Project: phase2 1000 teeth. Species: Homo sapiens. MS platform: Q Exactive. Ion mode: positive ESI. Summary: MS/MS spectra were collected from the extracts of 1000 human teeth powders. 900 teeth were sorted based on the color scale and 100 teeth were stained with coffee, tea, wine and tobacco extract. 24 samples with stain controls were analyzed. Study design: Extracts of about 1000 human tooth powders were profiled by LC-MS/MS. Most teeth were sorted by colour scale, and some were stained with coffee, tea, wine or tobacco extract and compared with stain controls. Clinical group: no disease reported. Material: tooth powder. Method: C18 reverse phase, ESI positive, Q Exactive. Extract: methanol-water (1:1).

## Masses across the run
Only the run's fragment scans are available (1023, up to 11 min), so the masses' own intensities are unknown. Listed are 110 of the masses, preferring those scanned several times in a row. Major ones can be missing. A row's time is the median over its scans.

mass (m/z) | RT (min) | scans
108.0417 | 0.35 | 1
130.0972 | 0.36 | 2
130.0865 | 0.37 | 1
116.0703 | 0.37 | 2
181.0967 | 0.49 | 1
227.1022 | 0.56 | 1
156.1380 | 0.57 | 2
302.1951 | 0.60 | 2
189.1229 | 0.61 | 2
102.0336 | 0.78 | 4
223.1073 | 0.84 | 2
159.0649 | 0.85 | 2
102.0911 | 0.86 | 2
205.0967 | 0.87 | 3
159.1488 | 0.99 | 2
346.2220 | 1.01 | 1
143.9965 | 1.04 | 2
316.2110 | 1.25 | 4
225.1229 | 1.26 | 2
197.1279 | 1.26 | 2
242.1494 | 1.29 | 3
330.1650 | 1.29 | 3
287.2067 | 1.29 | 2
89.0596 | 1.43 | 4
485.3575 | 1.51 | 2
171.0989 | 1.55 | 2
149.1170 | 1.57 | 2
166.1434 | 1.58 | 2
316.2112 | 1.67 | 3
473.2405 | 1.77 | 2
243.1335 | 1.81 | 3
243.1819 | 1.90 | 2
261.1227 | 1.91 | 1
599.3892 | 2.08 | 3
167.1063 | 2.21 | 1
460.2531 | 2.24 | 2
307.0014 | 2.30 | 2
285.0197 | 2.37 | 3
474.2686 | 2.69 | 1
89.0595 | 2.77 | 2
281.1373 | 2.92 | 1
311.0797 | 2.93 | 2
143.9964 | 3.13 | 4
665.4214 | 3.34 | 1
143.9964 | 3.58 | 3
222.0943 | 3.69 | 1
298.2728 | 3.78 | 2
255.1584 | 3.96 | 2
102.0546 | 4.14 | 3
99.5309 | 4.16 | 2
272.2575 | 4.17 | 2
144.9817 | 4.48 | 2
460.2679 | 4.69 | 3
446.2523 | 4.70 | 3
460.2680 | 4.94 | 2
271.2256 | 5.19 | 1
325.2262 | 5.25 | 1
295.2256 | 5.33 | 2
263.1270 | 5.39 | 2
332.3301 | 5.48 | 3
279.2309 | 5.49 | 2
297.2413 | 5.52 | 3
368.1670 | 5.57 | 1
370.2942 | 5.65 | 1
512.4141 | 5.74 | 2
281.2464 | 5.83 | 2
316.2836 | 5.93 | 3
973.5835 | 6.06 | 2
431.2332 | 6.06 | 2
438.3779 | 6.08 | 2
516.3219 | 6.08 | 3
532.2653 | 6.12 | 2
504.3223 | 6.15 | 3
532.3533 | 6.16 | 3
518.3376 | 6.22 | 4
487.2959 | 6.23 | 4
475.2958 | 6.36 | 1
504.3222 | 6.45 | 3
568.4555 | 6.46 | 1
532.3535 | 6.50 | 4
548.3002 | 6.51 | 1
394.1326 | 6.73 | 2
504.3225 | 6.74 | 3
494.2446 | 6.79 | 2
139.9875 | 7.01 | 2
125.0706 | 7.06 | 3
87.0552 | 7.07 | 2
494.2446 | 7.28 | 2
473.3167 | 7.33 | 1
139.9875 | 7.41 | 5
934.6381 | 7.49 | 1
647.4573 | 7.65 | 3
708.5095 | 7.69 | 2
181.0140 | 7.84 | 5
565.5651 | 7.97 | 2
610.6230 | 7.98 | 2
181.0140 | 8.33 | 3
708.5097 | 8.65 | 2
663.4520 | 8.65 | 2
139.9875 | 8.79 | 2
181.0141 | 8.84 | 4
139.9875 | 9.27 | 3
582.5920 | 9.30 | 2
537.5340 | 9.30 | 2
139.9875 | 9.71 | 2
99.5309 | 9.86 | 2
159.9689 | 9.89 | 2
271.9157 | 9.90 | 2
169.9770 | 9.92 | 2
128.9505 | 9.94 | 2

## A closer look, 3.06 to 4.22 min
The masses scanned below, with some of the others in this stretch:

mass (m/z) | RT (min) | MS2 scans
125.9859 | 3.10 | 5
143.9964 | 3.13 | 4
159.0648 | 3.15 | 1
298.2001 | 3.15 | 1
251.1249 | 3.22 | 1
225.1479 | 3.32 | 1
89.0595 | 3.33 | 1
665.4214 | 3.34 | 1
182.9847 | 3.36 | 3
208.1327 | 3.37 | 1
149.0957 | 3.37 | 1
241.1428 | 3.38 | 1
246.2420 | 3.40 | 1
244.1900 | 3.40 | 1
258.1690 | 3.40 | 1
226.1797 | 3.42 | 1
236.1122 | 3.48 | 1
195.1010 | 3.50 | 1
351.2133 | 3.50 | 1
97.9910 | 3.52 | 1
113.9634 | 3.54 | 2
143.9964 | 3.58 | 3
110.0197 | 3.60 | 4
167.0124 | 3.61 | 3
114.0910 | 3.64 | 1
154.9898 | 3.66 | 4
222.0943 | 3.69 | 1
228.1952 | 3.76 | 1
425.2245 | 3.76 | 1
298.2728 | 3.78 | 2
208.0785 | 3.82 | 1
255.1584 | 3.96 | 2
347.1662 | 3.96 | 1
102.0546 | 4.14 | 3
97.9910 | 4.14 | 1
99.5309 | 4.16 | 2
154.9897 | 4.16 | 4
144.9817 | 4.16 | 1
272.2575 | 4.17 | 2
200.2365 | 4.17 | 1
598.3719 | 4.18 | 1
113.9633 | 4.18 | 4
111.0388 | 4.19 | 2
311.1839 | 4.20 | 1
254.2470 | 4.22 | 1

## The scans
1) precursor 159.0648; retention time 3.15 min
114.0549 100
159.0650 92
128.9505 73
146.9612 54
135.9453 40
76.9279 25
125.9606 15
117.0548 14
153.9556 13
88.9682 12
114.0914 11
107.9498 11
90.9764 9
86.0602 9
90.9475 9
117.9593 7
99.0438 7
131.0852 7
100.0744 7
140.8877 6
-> Reads as inorganic or metal-containing ion. A better scan would help confirm this.

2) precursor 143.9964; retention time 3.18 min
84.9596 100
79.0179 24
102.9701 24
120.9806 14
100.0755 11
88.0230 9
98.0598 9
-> Probably not a sample metabolite as such: calcium adduct ion, CaC3H6NO3+.

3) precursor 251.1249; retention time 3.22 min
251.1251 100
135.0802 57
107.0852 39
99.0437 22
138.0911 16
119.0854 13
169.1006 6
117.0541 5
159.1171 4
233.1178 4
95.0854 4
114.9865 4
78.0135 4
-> Ion C12H20NaO4+, likely [M+Na]+ of C12H20O4; structure open.
Annotated peaks: 251.1251 C12H20NaO4+ precursor | 159.1171 C12H15+ | 135.0802 C9H11O+ | 119.0854 C9H11+ | 117.0541 C5H9O3+ | 107.0852 C8H11+ | 99.0437 C5H7O2+ | 95.0854 C7H11+

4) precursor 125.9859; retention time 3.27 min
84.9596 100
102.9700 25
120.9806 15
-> Probably not a sample metabolite as such: calcium adduct ion, CaC3H4NO2+.

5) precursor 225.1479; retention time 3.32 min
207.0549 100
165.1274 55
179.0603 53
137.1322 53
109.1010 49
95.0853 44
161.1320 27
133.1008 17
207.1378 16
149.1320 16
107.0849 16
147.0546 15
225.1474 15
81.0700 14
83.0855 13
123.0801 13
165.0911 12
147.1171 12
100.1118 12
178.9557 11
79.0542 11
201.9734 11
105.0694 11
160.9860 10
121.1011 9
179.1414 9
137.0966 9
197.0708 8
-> Ion C13H21O3+, likely [M+H]+ of C13H20O3; structure open.
Annotated peaks: 225.1474 C13H21O3+ precursor | 207.1378 C13H19O2+ (H2O lost) | 165.1274 C11H17O+ (C2H4O2 lost) | 165.0911 C10H13O2+ (C3H8O lost) | 161.1320 C12H17+ (CH2O2 + H2O lost) | 149.1320 C11H17+ (C2H4O3 lost) | 147.1171 C11H15+ (C2H6O3 lost) | 137.1322 C10H17+ (C3H4O3 lost) | 137.0966 C9H13O+ (C4H8O2 lost) | 133.1008 C10H13+ (C3H8O3 lost) | 123.0801 C8H11O+ | 121.1011 C9H13+ | 109.1010 C8H13+ | 107.0849 C8H11+ | 105.0694 C8H9+ | 95.0853 C7H11+ | 83.0855 C6H11+ | 81.0700 C6H9+ | 79.0542 C6H7+

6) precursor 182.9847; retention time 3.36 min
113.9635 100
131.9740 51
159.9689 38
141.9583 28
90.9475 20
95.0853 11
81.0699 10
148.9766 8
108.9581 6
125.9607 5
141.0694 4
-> Reads as inorganic or metal-containing ion.

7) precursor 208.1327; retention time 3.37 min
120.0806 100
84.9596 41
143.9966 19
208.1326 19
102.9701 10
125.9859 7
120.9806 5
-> Ion formula probably C12H18NO2+.
Annotated peaks: 208.1326 C12H18NO2+ precursor | 120.0806 C8H10N+ (C4H8O2 lost)

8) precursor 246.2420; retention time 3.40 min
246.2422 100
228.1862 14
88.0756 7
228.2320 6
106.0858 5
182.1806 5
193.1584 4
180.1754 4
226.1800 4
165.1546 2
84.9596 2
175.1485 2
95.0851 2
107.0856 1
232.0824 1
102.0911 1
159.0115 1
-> Ion formula C14H32NO2+; adduct and structure open.

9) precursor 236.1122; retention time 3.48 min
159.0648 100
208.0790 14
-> Tentatively triacetin, CC(=O)OCC(COC(C)=O)OC(C)=O or a related isomer (C9H14O6, [M+NH4]+).
Annotated peaks: 159.0648 C7H11O4+ (C2H7NO2 lost)
Candidates for C9H14O6 [M+NH4]+, with the chance of each: triacetin, CC(=O)OCC(COC(C)=O)OC(C)=O: 41% | none of these: 59%

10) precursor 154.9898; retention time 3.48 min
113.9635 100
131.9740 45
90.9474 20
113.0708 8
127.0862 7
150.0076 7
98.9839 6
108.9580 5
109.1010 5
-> Reads as inorganic or metal-containing ion.

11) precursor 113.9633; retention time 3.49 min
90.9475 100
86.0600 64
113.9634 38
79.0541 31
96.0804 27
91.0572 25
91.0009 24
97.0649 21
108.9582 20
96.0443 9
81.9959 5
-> No confident formula. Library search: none.

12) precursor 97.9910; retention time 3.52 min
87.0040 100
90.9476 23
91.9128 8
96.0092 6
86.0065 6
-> Probably not a sample metabolite as such: magnesium adduct ion, MgC2H4NS+. A better scan would help confirm this.

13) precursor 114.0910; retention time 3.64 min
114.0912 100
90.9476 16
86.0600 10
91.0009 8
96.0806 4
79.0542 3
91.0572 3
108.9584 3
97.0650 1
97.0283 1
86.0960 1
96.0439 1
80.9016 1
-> Ion formula C6H12NO+; adduct and structure open.

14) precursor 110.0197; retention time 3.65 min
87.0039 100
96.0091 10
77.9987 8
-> Reads as inorganic or metal-containing ion.

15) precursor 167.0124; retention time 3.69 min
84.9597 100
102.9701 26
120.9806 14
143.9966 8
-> Reads as inorganic or metal-containing ion.

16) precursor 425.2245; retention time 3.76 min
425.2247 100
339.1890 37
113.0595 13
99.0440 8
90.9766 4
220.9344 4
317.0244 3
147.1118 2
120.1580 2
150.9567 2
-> Ion C19H34N2NaO7+, likely [M+Na]+ of C19H34N2O7; structure open. A better scan would help confirm this.
Annotated peaks: 425.2247 C19H34N2NaO7+ precursor | 339.1890 C15H28N2NaO5+ (C4H6O2 lost) | 147.1118 C6H15N2O2+ | 113.0595 C6H9O2+ | 99.0440 C5H7O2+
Candidates for C19H34N2O7 [M+Na]+, with the chance of each: C=C(C)C(=O)OCCOC(=O)NCC(C)(C)CC(C)CCNC(=O)OCCO: 9% | C=C(C)C(=O)OCCOC(=O)NCCC(C)CC(C)(C)CNC(=O)OCCO: 7% | C=C(C)C(=O)OCCOC(=O)NCC(C)CC(C)(C)CCNC(=O)OCCO (in silico): 6% | C=C(C)C(=O)OCCOC(=O)NCCC(C)(C)CC(C)CNC(=O)OCCO (in silico): 5% | none of these: 73%

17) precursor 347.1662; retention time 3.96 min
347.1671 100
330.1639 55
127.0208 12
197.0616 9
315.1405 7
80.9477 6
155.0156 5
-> Neutral losses: CH4O to 315.1405. Ranked ion formulas (unconfirmed): C20H27O3S+ 0.23. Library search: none.

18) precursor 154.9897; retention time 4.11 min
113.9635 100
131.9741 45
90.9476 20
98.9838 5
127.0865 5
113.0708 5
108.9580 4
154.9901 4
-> Reads as inorganic or metal-containing ion.

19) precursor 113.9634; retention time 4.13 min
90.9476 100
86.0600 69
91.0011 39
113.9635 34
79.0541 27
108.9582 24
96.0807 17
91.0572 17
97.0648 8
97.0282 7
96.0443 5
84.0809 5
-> No confident formula. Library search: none.

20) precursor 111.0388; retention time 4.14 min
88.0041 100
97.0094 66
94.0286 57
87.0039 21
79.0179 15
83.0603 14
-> No confident formula. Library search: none.

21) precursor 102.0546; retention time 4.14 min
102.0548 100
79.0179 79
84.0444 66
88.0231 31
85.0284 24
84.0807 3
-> Ion C4H8NO2+, likely [M+H]+ of C4H7NO2; structure open.

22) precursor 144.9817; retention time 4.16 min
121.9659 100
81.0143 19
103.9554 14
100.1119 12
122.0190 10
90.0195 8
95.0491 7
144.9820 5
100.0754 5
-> Reads as inorganic or metal-containing ion. A better scan would help confirm this.

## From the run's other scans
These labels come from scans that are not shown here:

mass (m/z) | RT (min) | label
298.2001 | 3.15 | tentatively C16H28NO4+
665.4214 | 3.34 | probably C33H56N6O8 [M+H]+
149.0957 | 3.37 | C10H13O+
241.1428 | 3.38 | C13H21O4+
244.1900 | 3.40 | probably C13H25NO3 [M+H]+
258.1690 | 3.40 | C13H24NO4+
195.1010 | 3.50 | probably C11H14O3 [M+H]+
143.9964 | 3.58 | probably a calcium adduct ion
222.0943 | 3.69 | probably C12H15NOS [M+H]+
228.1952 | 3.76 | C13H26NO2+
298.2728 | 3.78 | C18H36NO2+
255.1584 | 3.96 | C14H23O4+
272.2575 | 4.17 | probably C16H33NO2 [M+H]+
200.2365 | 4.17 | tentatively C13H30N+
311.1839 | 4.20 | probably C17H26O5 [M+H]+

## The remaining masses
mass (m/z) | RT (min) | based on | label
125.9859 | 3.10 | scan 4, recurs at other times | probably a calcium adduct ion (perhaps background, or a peak's tail)
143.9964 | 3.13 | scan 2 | probably a calcium adduct ion
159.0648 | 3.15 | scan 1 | probably an inorganic or metal-containing ion
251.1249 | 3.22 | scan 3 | probably C12H20O4 [M+Na]+
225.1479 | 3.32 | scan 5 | probably C13H20O3 [M+H]+
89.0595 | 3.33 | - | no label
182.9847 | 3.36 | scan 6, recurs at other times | probably an inorganic or metal-containing ion (perhaps background, or a peak's tail)
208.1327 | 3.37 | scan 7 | tentatively C12H18NO2+
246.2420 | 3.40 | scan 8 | probably C14H32NO2+
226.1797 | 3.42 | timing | probably [M+H-H2O]+ of the molecule that gives 244.1900 (C13H25NO3)
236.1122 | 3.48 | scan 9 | tentatively triacetin or an isomer, C9H14O6 [M+NH4]+
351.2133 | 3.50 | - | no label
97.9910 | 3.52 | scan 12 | probably a magnesium adduct ion
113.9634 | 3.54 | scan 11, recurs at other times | no label (perhaps background, or a peak's tail)
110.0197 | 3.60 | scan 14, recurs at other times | probably an inorganic or metal-containing ion (perhaps background, or a peak's tail)
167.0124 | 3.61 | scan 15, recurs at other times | probably an inorganic or metal-containing ion (perhaps background, or a peak's tail)
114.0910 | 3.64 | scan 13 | probably C6H12NO+
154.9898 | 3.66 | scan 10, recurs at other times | probably an inorganic or metal-containing ion (perhaps background, or a peak's tail)
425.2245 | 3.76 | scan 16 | probably C19H34N2O7 [M+Na]+
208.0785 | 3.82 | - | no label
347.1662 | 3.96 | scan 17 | no label
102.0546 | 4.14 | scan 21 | probably C4H7NO2 [M+H]+
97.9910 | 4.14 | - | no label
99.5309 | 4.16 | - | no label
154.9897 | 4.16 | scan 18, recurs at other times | probably an inorganic or metal-containing ion (perhaps background, or a peak's tail)
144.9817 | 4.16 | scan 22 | probably an inorganic or metal-containing ion
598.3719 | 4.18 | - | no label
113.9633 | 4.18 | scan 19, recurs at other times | no label (perhaps background, or a peak's tail)
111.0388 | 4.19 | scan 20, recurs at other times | no label (perhaps background, or a peak's tail)
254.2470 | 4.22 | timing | probably [M+H-H2O]+ of the molecule that gives 272.2575 (C16H33NO2)

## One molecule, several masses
- At 3.40 min, 2 masses probably come from one molecule, C13H25NO3: 244.1900 [M+H]+ and 226.1797 [M+H-H2O]+.
- At 4.17 min, 2 masses probably come from one molecule, C16H33NO2: 272.2575 [M+H]+ and 254.2470 [M+H-H2O]+.